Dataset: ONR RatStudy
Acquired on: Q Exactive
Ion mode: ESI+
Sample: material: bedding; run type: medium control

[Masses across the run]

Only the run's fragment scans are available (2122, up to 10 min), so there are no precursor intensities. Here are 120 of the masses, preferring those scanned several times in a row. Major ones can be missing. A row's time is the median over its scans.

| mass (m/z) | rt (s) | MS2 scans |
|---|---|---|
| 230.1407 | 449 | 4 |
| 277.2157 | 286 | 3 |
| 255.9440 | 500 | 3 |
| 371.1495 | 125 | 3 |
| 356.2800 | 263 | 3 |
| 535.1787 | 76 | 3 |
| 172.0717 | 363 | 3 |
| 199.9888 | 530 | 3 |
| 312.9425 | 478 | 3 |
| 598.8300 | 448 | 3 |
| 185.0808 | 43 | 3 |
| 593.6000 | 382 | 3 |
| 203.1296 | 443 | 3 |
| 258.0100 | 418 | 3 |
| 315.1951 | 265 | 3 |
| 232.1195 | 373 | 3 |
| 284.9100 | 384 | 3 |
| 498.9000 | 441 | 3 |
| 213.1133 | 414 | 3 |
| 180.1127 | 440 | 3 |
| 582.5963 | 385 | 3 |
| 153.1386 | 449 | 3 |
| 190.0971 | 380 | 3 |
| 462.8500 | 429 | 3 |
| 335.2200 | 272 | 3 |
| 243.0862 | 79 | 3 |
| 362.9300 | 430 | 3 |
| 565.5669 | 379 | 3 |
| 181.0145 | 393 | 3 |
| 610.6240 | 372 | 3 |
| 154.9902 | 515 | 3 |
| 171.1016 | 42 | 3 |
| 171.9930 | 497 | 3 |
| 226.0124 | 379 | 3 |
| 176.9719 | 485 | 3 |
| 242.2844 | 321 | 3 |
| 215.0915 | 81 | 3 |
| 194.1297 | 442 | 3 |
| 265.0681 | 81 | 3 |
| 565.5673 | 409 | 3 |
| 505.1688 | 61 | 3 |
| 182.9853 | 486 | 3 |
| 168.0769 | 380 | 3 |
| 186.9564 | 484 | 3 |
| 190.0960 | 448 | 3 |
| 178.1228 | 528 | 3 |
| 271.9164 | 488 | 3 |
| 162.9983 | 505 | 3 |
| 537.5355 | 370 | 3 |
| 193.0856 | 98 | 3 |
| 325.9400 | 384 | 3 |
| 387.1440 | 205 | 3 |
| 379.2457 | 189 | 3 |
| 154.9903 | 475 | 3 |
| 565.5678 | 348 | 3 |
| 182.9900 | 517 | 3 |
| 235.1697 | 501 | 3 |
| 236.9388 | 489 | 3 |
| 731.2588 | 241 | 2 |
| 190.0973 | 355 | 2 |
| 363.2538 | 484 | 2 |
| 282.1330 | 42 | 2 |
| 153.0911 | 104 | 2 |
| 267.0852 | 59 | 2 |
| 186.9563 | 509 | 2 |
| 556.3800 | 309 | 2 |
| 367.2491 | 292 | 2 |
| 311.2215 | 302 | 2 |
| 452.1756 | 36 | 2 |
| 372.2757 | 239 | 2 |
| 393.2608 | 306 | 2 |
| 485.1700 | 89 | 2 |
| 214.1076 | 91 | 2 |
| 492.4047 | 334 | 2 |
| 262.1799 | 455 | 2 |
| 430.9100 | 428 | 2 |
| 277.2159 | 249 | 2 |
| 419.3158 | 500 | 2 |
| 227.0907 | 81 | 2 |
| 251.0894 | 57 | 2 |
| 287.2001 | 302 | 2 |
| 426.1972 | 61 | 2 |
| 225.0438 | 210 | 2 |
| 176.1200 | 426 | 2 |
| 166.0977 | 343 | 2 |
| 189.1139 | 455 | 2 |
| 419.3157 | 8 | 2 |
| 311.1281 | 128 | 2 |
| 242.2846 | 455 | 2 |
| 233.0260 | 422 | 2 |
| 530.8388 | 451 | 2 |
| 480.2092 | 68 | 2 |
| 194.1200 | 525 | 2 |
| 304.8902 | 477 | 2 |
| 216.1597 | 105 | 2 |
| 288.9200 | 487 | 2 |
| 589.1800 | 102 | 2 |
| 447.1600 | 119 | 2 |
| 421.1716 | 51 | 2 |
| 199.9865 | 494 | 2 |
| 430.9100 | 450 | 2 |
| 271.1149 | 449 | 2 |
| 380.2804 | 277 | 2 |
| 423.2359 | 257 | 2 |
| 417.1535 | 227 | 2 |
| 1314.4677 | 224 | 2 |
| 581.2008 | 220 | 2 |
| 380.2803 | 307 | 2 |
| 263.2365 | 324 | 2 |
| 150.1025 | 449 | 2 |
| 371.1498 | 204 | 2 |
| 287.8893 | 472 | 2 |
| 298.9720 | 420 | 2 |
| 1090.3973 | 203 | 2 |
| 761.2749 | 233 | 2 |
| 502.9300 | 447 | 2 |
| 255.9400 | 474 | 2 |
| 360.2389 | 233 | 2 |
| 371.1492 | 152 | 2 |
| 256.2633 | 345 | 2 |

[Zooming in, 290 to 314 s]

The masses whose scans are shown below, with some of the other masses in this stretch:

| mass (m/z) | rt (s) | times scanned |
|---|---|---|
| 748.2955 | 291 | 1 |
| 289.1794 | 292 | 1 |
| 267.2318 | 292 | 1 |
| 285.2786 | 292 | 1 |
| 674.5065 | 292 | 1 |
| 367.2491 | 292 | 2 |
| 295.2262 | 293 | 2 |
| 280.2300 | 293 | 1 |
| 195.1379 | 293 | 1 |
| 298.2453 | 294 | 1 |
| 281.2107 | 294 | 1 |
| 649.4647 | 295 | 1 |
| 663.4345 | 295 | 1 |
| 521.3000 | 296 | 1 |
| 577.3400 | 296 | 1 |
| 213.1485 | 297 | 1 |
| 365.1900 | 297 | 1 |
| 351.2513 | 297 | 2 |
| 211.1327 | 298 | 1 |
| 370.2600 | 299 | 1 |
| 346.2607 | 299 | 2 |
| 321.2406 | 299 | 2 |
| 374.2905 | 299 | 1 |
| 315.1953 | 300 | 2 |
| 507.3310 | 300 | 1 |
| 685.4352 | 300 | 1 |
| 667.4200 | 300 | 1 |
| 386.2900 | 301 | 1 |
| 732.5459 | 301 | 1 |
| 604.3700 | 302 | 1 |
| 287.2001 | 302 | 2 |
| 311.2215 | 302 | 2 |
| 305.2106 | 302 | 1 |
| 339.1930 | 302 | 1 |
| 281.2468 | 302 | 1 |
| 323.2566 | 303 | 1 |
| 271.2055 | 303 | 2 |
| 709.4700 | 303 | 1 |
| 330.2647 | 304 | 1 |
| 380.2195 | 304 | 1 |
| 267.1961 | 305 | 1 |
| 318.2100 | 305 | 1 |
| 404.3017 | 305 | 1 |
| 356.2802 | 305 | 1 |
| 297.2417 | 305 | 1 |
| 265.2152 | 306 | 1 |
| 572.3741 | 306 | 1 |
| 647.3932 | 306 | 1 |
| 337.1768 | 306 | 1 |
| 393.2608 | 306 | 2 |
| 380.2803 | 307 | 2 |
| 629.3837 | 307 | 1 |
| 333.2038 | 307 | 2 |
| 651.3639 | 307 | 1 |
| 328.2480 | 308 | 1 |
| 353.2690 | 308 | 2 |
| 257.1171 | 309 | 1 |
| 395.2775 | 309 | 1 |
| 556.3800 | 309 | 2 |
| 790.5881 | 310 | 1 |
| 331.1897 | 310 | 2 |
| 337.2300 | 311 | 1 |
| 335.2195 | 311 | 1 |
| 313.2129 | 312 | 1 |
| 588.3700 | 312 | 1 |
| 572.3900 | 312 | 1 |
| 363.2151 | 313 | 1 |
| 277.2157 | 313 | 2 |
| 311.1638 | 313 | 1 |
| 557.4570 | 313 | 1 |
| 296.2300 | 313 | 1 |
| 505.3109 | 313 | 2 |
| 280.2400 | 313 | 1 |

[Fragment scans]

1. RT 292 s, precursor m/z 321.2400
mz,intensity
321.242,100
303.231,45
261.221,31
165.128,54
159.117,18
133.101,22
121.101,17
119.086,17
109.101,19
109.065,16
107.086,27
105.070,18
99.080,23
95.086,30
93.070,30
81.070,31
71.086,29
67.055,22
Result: The ion is C20H33O3+.
Fragment ions: 67.055 = C5H7+; 71.086 = C5H11+; 81.070 = C6H9+; 93.070 = C7H9+; 95.086 = C7H11+; 99.080 = C6H11O+; 105.070 = C8H9+; 107.086 = C8H11+; 109.065 = C7H9O+; 109.101 = C8H13+; 119.086 = C9H11+; 121.101 = C9H13+; 133.101 = C10H13+ (C10H20O3 lost); 159.117 = C12H15+ (C8H18O3 lost); 165.128 = C11H17O+ (C9H16O2 lost); 261.221 = C18H29O+ (C2H4O2 lost); 303.231 = C20H31O2+ (H2O lost); 321.242 = precursor

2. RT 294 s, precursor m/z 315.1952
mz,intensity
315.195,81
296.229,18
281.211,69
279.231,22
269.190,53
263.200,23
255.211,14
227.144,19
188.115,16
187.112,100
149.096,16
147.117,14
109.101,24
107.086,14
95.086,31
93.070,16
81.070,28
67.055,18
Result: C20H27O3+; most likely C20H26O3 as [M+H]+. No structure assigned. Likely class: Prenol lipids.
Fragment ions: 67.055 = C5H7+; 81.070 = C6H9+; 93.070 = C7H9+; 95.086 = C7H11+; 107.086 = C8H11+; 109.101 = C8H13+; 147.117 = C11H15+ (C9H12O3 lost); 149.096 = C10H13O+ (C10H14O2 lost); 187.112 = C13H15O+ (C7H12O2 lost); 227.144 = C16H19O+ (C4H8O2 lost); 269.190 = C19H25O+ (CH2O2 lost); 315.195 = precursor
Possible structures for C20H26O3 [M+H]+ (probability): CC(C)c1ccc2c(c1)C(=O)CC1C(C)(C(=O)O)CCCC21C, p=0.19; CC(C)c1ccc2c(c1)C(=O)CC1C(C)(OC=O)CCCC21C, p=0.11; CC(C)c1ccc2c(c1)CC(=O)C1C(C)(C(=O)O)CCCC21C, p=0.04; CC(C)c1ccc2c(c1)C(=O)CC1(C)C(C(=O)O)CCCC21C, p=0.03; not listed, p=0.63

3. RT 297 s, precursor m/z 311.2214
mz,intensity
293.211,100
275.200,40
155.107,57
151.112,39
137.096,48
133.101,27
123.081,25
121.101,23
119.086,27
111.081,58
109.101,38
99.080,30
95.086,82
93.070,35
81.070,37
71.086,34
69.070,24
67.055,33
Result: The ion is C18H31O4+.
Fragment ions: 67.055 = C5H7+; 69.070 = C5H9+; 71.086 = C5H11+; 81.070 = C6H9+; 93.070 = C7H9+; 95.086 = C7H11+; 99.080 = C6H11O+; 109.101 = C8H13+; 111.081 = C7H11O+; 119.086 = C9H11+ (C9H20O4 lost); 121.101 = C9H13+ (C9H18O4 lost); 123.081 = C8H11O+ (C10H20O3 lost); 133.101 = C10H13+ (C8H18O4 lost); 137.096 = C9H13O+ (C9H18O3 lost); 151.112 = C10H15O+ (C8H16O3 lost); 155.107 = C9H15O2+ (C9H16O2 lost); 275.200 = C18H27O2+ (2 H2O lost); 293.211 = C18H29O3+ (H2O lost)

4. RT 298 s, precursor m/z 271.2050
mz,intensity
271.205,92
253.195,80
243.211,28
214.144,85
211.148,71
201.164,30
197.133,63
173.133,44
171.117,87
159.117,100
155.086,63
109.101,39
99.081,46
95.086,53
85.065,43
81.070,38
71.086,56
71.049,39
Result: The ion is C19H27O+.
Fragment ions: 71.049 = C4H7O+; 71.086 = C5H11+; 81.070 = C6H9+ (C13H18O lost); 85.065 = C5H9O+ (C14H18 lost); 95.086 = C7H11+ (C12H16O lost); 99.081 = C6H11O+ (C13H16 lost); 109.101 = C8H13+ (C11H14O lost); 155.086 = C12H11+ (C7H16O lost); 159.117 = C12H15+ (C7H12O lost); 171.117 = C13H15+ (C6H12O lost); 173.133 = C13H17+ (C6H10O lost); 197.133 = C15H17+ (C4H10O lost); 201.164 = C15H21+ (C4H6O lost); 211.148 = C16H19+ (C3H8O lost); 243.211 = C18H27+ (CO lost); 253.195 = C19H25+ (H2O lost); 271.205 = precursor
Possible structures for C19H26O [M+H]+ (probability): CC(C)c1ccc2c(c1)C=CC1C(C)(O)CCCC21C (in silico), p=0.07; CC(C)c1ccc2c(c1)CCC1C3(CCCC21C)CO3, p=0.03; CC(C)c1ccc2c(c1)CCC1C(C)C(=O)CCC21C (in silico), p=0.03; not listed, p=0.87

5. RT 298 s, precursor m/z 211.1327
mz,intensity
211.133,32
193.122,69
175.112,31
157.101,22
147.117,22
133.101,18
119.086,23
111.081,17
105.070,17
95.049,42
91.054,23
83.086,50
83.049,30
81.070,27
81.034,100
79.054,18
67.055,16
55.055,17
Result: The ion is C12H19O3+.
Fragment ions: 55.055 = C4H7+ (C8H12O3 lost); 67.055 = C5H7+ (C7H12O3 lost); 79.054 = C6H7+ (C6H12O3 lost); 81.034 = C5H5O+ (C7H14O2 lost); 81.070 = C6H9+ (C6H10O3 lost); 83.049 = C5H7O+ (C7H12O2 lost); 83.086 = C6H11+ (C6H8O3 lost); 91.054 = C7H7+ (C5H12O3 lost); 95.049 = C6H7O+ (C6H12O2 lost); 105.070 = C8H9+ (C4H10O3 lost); 111.081 = C7H11O+ (C5H8O2 lost); 119.086 = C9H11+ (C3H8O3 lost); 133.101 = C10H13+ (C2H6O3 lost); 147.117 = C11H15+ (CH2O2 + H2O lost); 157.101 = C12H13+ (3 H2O lost); 175.112 = C12H15O+ (2 H2O lost); 193.122 = C12H17O2+ (H2O lost); 211.133 = precursor

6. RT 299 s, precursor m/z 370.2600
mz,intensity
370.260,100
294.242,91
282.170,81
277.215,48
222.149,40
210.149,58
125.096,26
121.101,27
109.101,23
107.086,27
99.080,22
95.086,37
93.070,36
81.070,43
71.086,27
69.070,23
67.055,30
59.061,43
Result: Ion formula probably C20H36NO5+. A better scan would help confirm this.
Fragment ions: 67.055 = C5H7+; 69.070 = C5H9+; 71.086 = C5H11+; 81.070 = C6H9+; 93.070 = C7H9+; 95.086 = C7H11+; 99.080 = C6H11O+; 107.086 = C8H11+; 109.101 = C8H13+; 121.101 = C9H13+; 125.096 = C8H13O+; 210.149 = C12H20NO2+ (C8H16O3 lost); 222.149 = C13H20NO2+ (C7H16O3 lost); 277.215 = C18H29O2+ (C2H7NO3 lost); 282.170 = C15H24NO4+ (C5H12O lost); 294.242 = C18H32NO2+ (C2H4O3 lost); 370.260 = precursor

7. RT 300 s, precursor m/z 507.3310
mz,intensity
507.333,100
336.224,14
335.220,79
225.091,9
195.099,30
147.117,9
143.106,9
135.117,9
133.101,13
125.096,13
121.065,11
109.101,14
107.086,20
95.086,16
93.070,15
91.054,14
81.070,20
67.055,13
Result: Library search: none. No confident formula. Small ions: 147.117 C11H15+, 135.117 C10H15+, 133.101 C10H13+, 109.101 C8H13+, 107.086 C8H11+, 95.086 C7H11+, 93.070 C7H9+, 91.054 C7H7+, 81.070 C6H9+, 67.055 C5H7+.

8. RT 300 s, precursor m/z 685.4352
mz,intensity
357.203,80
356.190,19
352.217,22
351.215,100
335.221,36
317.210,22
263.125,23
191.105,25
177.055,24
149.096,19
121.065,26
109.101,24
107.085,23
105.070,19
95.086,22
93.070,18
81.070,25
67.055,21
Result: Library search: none. No confident formula. Small ions: 109.101 C8H13+, 107.085 C8H11+, 105.070 C8H9+, 95.086 C7H11+, 93.070 C7H9+, 81.070 C6H9+, 67.055 C5H7+.

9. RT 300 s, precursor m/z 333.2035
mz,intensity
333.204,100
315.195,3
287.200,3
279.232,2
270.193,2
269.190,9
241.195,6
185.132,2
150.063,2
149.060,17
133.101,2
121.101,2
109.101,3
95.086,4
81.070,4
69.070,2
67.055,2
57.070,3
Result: The ion is C18H30NaO4+. Another ion of the same compound would help confirm this.
Fragment ions: 57.070 = C4H9+; 67.055 = C5H7+; 69.070 = C5H9+; 81.070 = C6H9+; 95.086 = C7H11+; 109.101 = C8H13+; 121.101 = C9H13+; 133.101 = C10H13+; 149.060 = C9H9O2+; 241.195 = C18H25+; 333.204 = precursor

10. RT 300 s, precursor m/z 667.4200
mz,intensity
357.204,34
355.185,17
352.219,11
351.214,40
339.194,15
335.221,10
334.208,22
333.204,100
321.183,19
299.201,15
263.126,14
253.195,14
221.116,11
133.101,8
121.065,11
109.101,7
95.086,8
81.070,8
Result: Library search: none. No confident formula. Small ions: 133.101 C10H13+, 109.101 C8H13+, 95.086 C7H11+, 81.070 C6H9+.

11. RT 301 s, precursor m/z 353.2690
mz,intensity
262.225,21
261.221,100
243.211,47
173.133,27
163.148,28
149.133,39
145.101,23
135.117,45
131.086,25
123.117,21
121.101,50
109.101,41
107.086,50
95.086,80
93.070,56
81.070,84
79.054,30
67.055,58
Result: Tentatively the lipid MG 18:3 (C21H36O4, [M+H]+).
Fragment ions: 67.055 = C5H7+; 79.054 = C6H7+; 81.070 = C6H9+; 93.070 = C7H9+; 95.086 = C7H11+; 107.086 = C8H11+; 109.101 = C8H13+; 121.101 = C9H13+; 123.117 = C9H15+; 131.086 = C10H11+; 135.117 = C10H15+; 145.101 = C11H13+; 149.133 = C11H17+; 163.148 = C12H19+ (C9H18O4 lost); 173.133 = C13H17+; 243.211 = C18H27+; 261.221 = C18H29O+ (C3H8O3 lost)

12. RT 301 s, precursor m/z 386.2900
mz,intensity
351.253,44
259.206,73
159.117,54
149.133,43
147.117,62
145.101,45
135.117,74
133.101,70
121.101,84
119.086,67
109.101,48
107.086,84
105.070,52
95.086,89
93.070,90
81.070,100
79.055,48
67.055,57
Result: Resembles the [M+NH4]+ spectrum of MG 18:3 (m/z 370.2952); the precursor differs by +O. So [M+NH4]+ of C21H36O5. Probably an extra oxygen (hydroxylated or oxidized form); the site is not known. Treat the relationship as a lead only.
Fragment ions: 79.055 = C6H7+; 81.070 = C6H9+; 93.070 = C7H9+; 95.086 = C7H11+; 105.070 = C8H9+; 107.086 = C8H11+; 109.101 = C8H13+; 119.086 = C9H11+; 121.101 = C9H13+; 133.101 = C10H13+; 135.117 = C10H15+; 145.101 = C11H13+; 147.117 = C11H15+; 149.133 = C11H17+; 159.117 = C12H15+; 259.206 = C18H27O+

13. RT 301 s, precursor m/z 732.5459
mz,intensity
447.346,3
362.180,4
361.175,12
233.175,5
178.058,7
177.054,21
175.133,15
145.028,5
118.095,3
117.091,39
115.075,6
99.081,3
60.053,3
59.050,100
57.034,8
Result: PPG (12), CC(O)COC(C)COC(C)COC(C)COC(C)COC(C)COC(C)COC(C)COC(C)COC(C)COC(C)COC(C)CO; C36H74O13, [M+NH4]+. No standard was run. Likely class: Organooxygen compounds.
Fragment ions: 57.034 = C3H5O+; 59.050 = C3H7O+; 115.075 = C6H11O2+; 117.091 = C6H13O2+; 145.028 = C9H5O2+; 175.133 = C9H19O3+; 177.054 = C10H9O3+; 233.175 = C12H25O4+; 361.175 = C16H27NO8+•
Possible structures for C36H74O13 [M+NH4]+ (probability): PPG (12), CC(O)COC(C)COC(C)COC(C)COC(C)COC(C)COC(C)COC(C)COC(C)COC(C)COC(C)COC(C)CO, p=0.92; not listed, p=0.08

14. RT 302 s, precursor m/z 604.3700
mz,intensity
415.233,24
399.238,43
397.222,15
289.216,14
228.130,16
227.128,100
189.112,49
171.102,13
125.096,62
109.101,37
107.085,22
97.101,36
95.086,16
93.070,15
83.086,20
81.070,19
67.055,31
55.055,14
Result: Ion formula probably C30H54NO11+.
Fragment ions: 55.055 = C4H7+; 67.055 = C5H7+; 81.070 = C6H9+; 83.086 = C6H11+; 93.070 = C7H9+; 95.086 = C7H11+; 97.101 = C7H13+; 107.085 = C8H11+; 109.101 = C8H13+; 125.096 = C8H13O+; 171.102 = C9H15O3+; 189.112 = C9H17O4+; 227.128 = C12H19O4+; 289.216 = C19H29O2+; 397.222 = C21H33O7+; 399.238 = C21H35O7+; 415.233 = C21H35O8+ (C9H19NO3 lost)

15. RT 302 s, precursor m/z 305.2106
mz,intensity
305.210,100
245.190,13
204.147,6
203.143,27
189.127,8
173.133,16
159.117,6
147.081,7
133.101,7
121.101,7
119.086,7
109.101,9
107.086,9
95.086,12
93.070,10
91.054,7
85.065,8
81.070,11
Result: The ion is C19H29O3+.
Fragment ions: 81.070 = C6H9+; 85.065 = C5H9O+; 91.054 = C7H7+; 93.070 = C7H9+; 95.086 = C7H11+; 107.086 = C8H11+ (C11H18O3 lost); 109.101 = C8H13+ (C11H16O3 lost); 119.086 = C9H11+ (C10H18O3 lost); 121.101 = C9H13+ (C10H16O3 lost); 133.101 = C10H13+ (C9H16O3 lost); 147.081 = C10H11O+ (C9H18O2 lost); 159.117 = C12H15+ (C7H14O3 lost); 173.133 = C13H17+ (C6H12O3 lost); 189.127 = C13H17O+ (C6H12O2 lost); 203.143 = C14H19O+ (C5H10O2 lost); 245.190 = C17H25O+ (C2H4O2 lost); 305.210 = precursor

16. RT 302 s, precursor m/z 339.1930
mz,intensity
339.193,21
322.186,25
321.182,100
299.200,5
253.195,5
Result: C20H28NaO3+; most likely C20H28O3 as [M+Na]+. No structure assigned.
Fragment ions: 253.195 = C19H25+ (CH3NaO3 lost); 321.182 = C20H26NaO2+ (H2O lost); 339.193 = precursor
Possible structures for C20H28O3 [M+Na]+ (probability): CC(C)(O)c1ccc2c(c1)CCC1C(C)(C(=O)O)CCCC21C, p=0.23; CC(C)c1ccc2c(c1)C(O)CC1C(C)(C(=O)O)CCCC21C, p=0.10; not listed, p=0.67

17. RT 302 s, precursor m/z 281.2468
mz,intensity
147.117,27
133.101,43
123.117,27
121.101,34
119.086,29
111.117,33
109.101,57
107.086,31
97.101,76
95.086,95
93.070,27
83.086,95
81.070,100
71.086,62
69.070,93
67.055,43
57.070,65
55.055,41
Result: The ion is C18H33O2+. Likely class: Fatty Acyls.
Fragment ions: 55.055 = C4H7+; 57.070 = C4H9+; 67.055 = C5H7+; 69.070 = C5H9+; 71.086 = C5H11+; 81.070 = C6H9+; 83.086 = C6H11+ (C12H22O2 lost); 93.070 = C7H9+ (C11H24O2 lost); 95.086 = C7H11+ (C11H22O2 lost); 97.101 = C7H13+ (C11H20O2 lost); 107.086 = C8H11+ (C10H22O2 lost); 109.101 = C8H13+ (C10H20O2 lost); 111.117 = C8H15+ (C10H18O2 lost); 119.086 = C9H11+; 121.101 = C9H13+ (C9H20O2 lost); 123.117 = C9H15+ (C9H18O2 lost); 133.101 = C10H13+; 147.117 = C11H15+

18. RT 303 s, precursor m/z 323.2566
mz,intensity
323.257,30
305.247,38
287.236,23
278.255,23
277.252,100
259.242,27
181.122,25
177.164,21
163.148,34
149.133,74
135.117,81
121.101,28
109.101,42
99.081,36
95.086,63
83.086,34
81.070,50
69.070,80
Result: C20H35O3+; most likely C20H34O3 as [M+H]+. No structure assigned. Likely class: Prenol lipids.
Fragment ions: 69.070 = C5H9+; 81.070 = C6H9+; 83.086 = C6H11+; 95.086 = C7H11+; 99.081 = C6H11O+; 109.101 = C8H13+; 121.101 = C9H13+; 135.117 = C10H15+ (C10H20O3 lost); 149.133 = C11H17+ (C9H18O3 lost); 163.148 = C12H19+ (C8H16O3 lost); 177.164 = C13H21+ (C7H14O3 lost); 181.122 = C11H17O2+ (C9H18O lost); 259.242 = C19H31+ (CH2O2 + H2O lost); 277.252 = C19H33O+ (CH2O2 lost); 287.236 = C20H31O+ (2 H2O lost); 305.247 = C20H33O2+ (H2O lost); 323.257 = precursor
Possible structures for C20H34O3 [M+H]+ (probability): Imbricatolic Acid, C=C1CCC2C(C)(C(=O)O)CCCC2(C)C1CCC(C)CCO, p=0.13; not listed, p=0.87

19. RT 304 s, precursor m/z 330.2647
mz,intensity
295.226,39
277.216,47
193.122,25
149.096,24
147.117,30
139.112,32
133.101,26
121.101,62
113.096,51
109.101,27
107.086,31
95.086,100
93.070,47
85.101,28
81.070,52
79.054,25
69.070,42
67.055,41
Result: Tentatively CCCCCC1OC1CC1OC1CCCCCCCC(=O)O or a related isomer (C18H32O4, [M+NH4]+).
Fragment ions: 67.055 = C5H7+; 69.070 = C5H9+; 79.054 = C6H7+; 81.070 = C6H9+; 85.101 = C6H13+; 93.070 = C7H9+; 95.086 = C7H11+; 107.086 = C8H11+; 109.101 = C8H13+; 113.096 = C7H13O+; 121.101 = C9H13+; 133.101 = C10H13+; 139.112 = C9H15O+ (C9H21NO3 lost); 147.117 = C11H15+; 149.096 = C10H13O+; 277.216 = C18H29O2+ (2 H2O + NH3 lost); 295.226 = C18H31O3+ (H2O + NH3 lost)
Possible structures for C18H32O4 [M+NH4]+ (probability): CCCCCC1OC1CC1OC1CCCCCCCC(=O)O, p=0.41; not listed, p=0.59

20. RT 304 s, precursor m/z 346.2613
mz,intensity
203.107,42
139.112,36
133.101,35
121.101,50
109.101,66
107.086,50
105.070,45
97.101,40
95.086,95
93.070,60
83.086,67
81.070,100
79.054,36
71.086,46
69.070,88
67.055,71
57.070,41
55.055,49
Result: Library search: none. No confident formula. Small ions: 133.101 C10H13+, 121.101 C9H13+, 109.101 C8H13+, 107.086 C8H11+, 105.070 C8H9+, 97.101 C7H13+, 95.086 C7H11+, 93.070 C7H9+, 83.086 C6H11+, 81.070 C6H9+, 79.054 C6H7+, 71.086 C5H11+, 69.070 C5H9+, 67.055 C5H7+, 57.070 C4H9+, 55.055 C4H7+.

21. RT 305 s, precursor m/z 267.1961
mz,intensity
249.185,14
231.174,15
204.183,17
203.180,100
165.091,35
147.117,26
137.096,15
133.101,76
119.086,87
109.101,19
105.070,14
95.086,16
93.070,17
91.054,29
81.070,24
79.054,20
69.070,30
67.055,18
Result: The ion is C16H27O3+.
Fragment ions: 67.055 = C5H7+; 69.070 = C5H9+ (C11H18O3 lost); 79.054 = C6H7+ (C10H20O3 lost); 81.070 = C6H9+ (C10H18O3 lost); 91.054 = C7H7+ (C9H20O3 lost); 93.070 = C7H9+ (C9H18O3 lost); 95.086 = C7H11+ (C9H16O3 lost); 105.070 = C8H9+ (C8H18O3 lost); 109.101 = C8H13+ (C8H14O3 lost); 119.086 = C9H11+ (C7H16O3 lost); 133.101 = C10H13+ (C6H14O3 lost); 137.096 = C9H13O+ (C7H14O2 lost); 147.117 = C11H15+ (C5H12O3 lost); 165.091 = C10H13O2+ (C6H14O lost); 203.180 = C15H23+ (CH2O2 + H2O lost); 231.174 = C16H23O+ (2 H2O lost); 249.185 = C16H25O2+ (H2O lost)

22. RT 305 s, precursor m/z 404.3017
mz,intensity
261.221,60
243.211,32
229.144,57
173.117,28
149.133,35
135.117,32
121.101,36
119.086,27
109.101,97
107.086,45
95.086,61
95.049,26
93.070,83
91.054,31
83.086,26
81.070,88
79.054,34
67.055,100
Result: C21H42NO6+; most likely C21H38O6 as [M+NH4]+. No structure assigned.
Fragment ions: 67.055 = C5H7+; 79.054 = C6H7+; 81.070 = C6H9+; 83.086 = C6H11+; 91.054 = C7H7+; 93.070 = C7H9+; 95.049 = C6H7O+; 95.086 = C7H11+; 107.086 = C8H11+; 109.101 = C8H13+; 119.086 = C9H11+; 121.101 = C9H13+; 135.117 = C10H15+; 149.133 = C11H17+; 173.117 = C9H17O3+; 229.144 = C12H21O4+ (C9H21NO2 lost); 243.211 = C18H27+; 261.221 = C18H29O+

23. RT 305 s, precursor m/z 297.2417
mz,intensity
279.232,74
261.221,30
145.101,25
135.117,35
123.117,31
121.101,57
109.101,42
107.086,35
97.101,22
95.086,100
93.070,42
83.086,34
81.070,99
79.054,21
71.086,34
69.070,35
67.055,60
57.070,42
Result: The ion is C18H33O3+.
Fragment ions: 57.070 = C4H9+; 67.055 = C5H7+; 69.070 = C5H9+; 71.086 = C5H11+; 79.054 = C6H7+; 81.070 = C6H9+; 83.086 = C6H11+; 93.070 = C7H9+; 95.086 = C7H11+; 97.101 = C7H13+; 107.086 = C8H11+ (C10H22O3 lost); 109.101 = C8H13+ (C10H20O3 lost); 121.101 = C9H13+ (C9H20O3 lost); 123.117 = C9H15+ (C9H18O3 lost); 135.117 = C10H15+ (C8H18O3 lost); 145.101 = C11H13+; 261.221 = C18H29O+ (2 H2O lost); 279.232 = C18H31O2+ (H2O lost)

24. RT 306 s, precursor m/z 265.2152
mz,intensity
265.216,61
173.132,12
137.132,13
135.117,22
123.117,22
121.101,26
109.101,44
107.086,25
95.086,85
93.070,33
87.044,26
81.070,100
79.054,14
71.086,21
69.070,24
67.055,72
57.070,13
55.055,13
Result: The ion is C17H29O2+.
Fragment ions: 55.055 = C4H7+; 57.070 = C4H9+; 67.055 = C5H7+ (C12H22O2 lost); 69.070 = C5H9+ (C12H20O2 lost); 71.086 = C5H11+ (C12H18O2 lost); 79.054 = C6H7+ (C11H22O2 lost); 81.070 = C6H9+ (C11H20O2 lost); 87.044 = C4H7O2+ (C13H22 lost); 93.070 = C7H9+ (C10H20O2 lost); 95.086 = C7H11+ (C10H18O2 lost); 107.086 = C8H11+ (C9H18O2 lost); 109.101 = C8H13+ (C9H16O2 lost); 121.101 = C9H13+ (C8H16O2 lost); 123.117 = C9H15+ (C8H14O2 lost); 135.117 = C10H15+ (C7H14O2 lost); 137.132 = C10H17+ (C7H12O2 lost); 265.216 = precursor

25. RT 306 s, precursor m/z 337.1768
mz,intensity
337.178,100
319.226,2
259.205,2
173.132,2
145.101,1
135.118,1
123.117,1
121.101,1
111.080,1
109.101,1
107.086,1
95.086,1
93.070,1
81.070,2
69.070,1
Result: Tentatively 4-Oxoretinoic acid, CC(C=CC1=C(C)C(=O)CCC1(C)C)=CC=CC(C)=CC(=O)O or a related isomer (C20H26O3, [M+Na]+).
Fragment ions: 69.070 = C5H9+; 81.070 = C6H9+; 93.070 = C7H9+; 95.086 = C7H11+; 107.086 = C8H11+; 109.101 = C8H13+; 111.080 = C7H11O+; 121.101 = C9H13+; 123.117 = C9H15+; 135.118 = C10H15+; 145.101 = C11H13+ (C9H13NaO3 lost); 173.132 = C13H17+ (C7H9NaO3 lost); 337.178 = precursor
Possible structures for C20H26O3 [M+Na]+ (probability): 4-Oxoretinoic acid, CC(C=CC1=C(C)C(=O)CCC1(C)C)=CC=CC(C)=CC(=O)O, p=0.32; CC(C)C1=C2C3CC=C(C=O)CC(=O)C3(C)CCC2(C=O)CC1, p=0.05; Momilactone A, C=CC1(C)CCC2C(=CC3OC(=O)C4(C)C(=O)CCC2(C)C34)C1, p=0.04; DACP analog of retinoic acid, CC(=O)C1=C(C=CC(C)=CC=CC(C)=CC(=O)O)C(C)(C)CC1, p=0.03; not listed, p=0.56

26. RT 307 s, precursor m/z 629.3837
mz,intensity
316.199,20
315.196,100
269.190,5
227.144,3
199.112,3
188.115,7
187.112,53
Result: Elutes with scan 25, and the two masses fit one molecule, C20H26O3, as [M+Na]+ there and [2M+H]+ here. The ion is then C40H53O6+.
Fragment ions: 187.112 = C13H15O+; 269.190 = C19H25O+; 315.196 = C20H27O3+

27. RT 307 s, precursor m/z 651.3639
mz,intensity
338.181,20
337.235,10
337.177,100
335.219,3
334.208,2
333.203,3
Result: Appears at about the same time as scan 25, and together they fit one molecule, C20H26O3, as [M+Na]+ there and [2M+Na]+ here. So this ion is probably C40H52NaO6+.
Fragment ions: 337.177 = C20H26NaO3+; 337.235 = C18H34NaO4+

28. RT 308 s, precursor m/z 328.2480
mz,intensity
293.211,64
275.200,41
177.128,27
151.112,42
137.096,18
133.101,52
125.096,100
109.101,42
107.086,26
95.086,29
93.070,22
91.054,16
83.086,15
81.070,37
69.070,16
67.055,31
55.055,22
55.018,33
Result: C18H34NO4+; most likely C18H30O4 as [M+NH4]+. No structure assigned.
Fragment ions: 55.018 = C3H3O+; 55.055 = C4H7+; 67.055 = C5H7+; 69.070 = C5H9+; 81.070 = C6H9+; 83.086 = C6H11+; 91.054 = C7H7+; 93.070 = C7H9+; 95.086 = C7H11+; 107.086 = C8H11+; 109.101 = C8H13+; 125.096 = C8H13O+; 133.101 = C10H13+; 137.096 = C9H13O+ (C9H21NO3 lost); 151.112 = C10H15O+ (C8H19NO3 lost); 177.128 = C12H17O+; 275.200 = C18H27O2+ (2 H2O + NH3 lost); 293.211 = C18H29O3+ (H2O + NH3 lost)

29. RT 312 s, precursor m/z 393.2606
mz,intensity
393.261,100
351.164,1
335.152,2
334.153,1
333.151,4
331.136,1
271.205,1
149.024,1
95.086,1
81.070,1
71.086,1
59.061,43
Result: The ion is C21H38NaO5+. Another ion of the same compound would help confirm this.

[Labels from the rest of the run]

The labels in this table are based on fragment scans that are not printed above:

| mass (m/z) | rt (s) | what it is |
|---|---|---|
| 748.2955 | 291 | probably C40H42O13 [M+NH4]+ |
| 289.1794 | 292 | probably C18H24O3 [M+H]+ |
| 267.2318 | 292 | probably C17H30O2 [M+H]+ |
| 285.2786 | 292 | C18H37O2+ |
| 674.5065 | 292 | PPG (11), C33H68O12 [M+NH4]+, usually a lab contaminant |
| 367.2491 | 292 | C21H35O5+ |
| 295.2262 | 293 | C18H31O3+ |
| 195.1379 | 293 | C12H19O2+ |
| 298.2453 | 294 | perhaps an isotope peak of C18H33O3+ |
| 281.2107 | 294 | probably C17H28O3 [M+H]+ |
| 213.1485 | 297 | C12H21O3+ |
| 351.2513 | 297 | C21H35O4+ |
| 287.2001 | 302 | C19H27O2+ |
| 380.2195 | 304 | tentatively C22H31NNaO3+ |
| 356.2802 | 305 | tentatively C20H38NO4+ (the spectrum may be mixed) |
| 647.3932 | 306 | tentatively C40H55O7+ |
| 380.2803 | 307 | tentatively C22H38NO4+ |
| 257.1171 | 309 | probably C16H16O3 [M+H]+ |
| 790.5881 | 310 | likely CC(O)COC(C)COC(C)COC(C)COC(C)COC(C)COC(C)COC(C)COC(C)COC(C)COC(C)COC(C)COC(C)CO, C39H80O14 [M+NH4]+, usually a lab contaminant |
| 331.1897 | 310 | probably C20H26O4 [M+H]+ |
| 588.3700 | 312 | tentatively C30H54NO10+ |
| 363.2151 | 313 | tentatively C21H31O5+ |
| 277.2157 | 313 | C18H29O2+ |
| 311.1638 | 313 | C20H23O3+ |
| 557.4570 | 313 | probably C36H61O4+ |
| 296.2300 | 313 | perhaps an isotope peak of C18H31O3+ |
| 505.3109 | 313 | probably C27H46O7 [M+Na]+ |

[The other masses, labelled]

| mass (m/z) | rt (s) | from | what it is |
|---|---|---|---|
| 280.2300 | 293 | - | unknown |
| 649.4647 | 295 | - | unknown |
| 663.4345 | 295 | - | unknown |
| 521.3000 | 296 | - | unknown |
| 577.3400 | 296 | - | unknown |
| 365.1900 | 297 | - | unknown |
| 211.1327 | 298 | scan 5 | C12H19O3+ |
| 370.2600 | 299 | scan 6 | tentatively C20H36NO5+ |
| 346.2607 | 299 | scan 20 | unknown |
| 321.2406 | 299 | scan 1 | C20H33O3+ |
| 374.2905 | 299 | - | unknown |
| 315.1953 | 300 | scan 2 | probably C20H26O3 [M+H]+ |
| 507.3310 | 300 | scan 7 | unknown |
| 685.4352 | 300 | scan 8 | unknown |
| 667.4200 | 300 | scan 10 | unknown |
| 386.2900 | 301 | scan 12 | probably C21H36O5 [M+NH4]+ |
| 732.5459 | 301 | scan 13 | PPG (12), C36H74O13 [M+NH4]+, usually a lab contaminant |
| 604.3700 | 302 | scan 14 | tentatively C30H54NO11+ |
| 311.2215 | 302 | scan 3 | C18H31O4+ |
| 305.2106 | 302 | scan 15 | C19H29O3+ |
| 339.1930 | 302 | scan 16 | probably C20H28O3 [M+Na]+ |
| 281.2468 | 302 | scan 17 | C18H33O2+ |
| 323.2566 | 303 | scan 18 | probably C20H34O3 [M+H]+ |
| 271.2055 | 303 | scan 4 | C19H27O+ |
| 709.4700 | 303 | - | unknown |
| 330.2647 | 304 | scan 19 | tentatively CCCCCC1OC1CC1OC1CCCCCCCC(=O)O or an isomer, C18H32O4 [M+NH4]+ |
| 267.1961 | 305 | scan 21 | C16H27O3+ |
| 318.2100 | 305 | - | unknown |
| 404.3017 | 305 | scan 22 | probably C21H38O6 [M+NH4]+ |
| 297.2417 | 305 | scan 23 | C18H33O3+ |
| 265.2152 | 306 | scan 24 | C17H29O2+ |
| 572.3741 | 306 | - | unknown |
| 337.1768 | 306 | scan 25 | tentatively 4-Oxoretinoic acid or an isomer, C20H26O3 [M+Na]+ |
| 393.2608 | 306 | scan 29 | probably C21H38NaO5+ |
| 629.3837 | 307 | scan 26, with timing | probably [2M+H]+ of the molecule that gives 337.1768 (tentatively 4-Oxoretinoic acid or an isomer) |
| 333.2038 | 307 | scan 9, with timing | probably [M+Na]+ of the molecule that gives 328.2480 (C18H30O4) |
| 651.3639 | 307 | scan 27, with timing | probably [2M+Na]+ of the molecule that gives 337.1768 (tentatively 4-Oxoretinoic acid or an isomer) |
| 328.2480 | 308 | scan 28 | probably C18H30O4 [M+NH4]+ |
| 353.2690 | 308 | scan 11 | tentatively MG 18:3, C21H36O4 [M+H]+ |
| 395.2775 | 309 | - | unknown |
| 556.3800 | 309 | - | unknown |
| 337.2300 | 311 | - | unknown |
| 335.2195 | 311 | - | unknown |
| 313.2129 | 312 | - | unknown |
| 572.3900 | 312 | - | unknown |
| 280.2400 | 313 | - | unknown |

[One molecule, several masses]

- At 306 s, 3 masses probably come from one molecule, tentatively 4-Oxoretinoic acid or an isomer (C20H26O3): 337.1768 [M+Na]+, 629.3837 [2M+H]+ and 651.3639 [2M+Na]+.
- At 308 s, 2 masses probably come from one molecule, C18H30O4: 328.2480 [M+NH4]+ and 333.2038 [M+Na]+.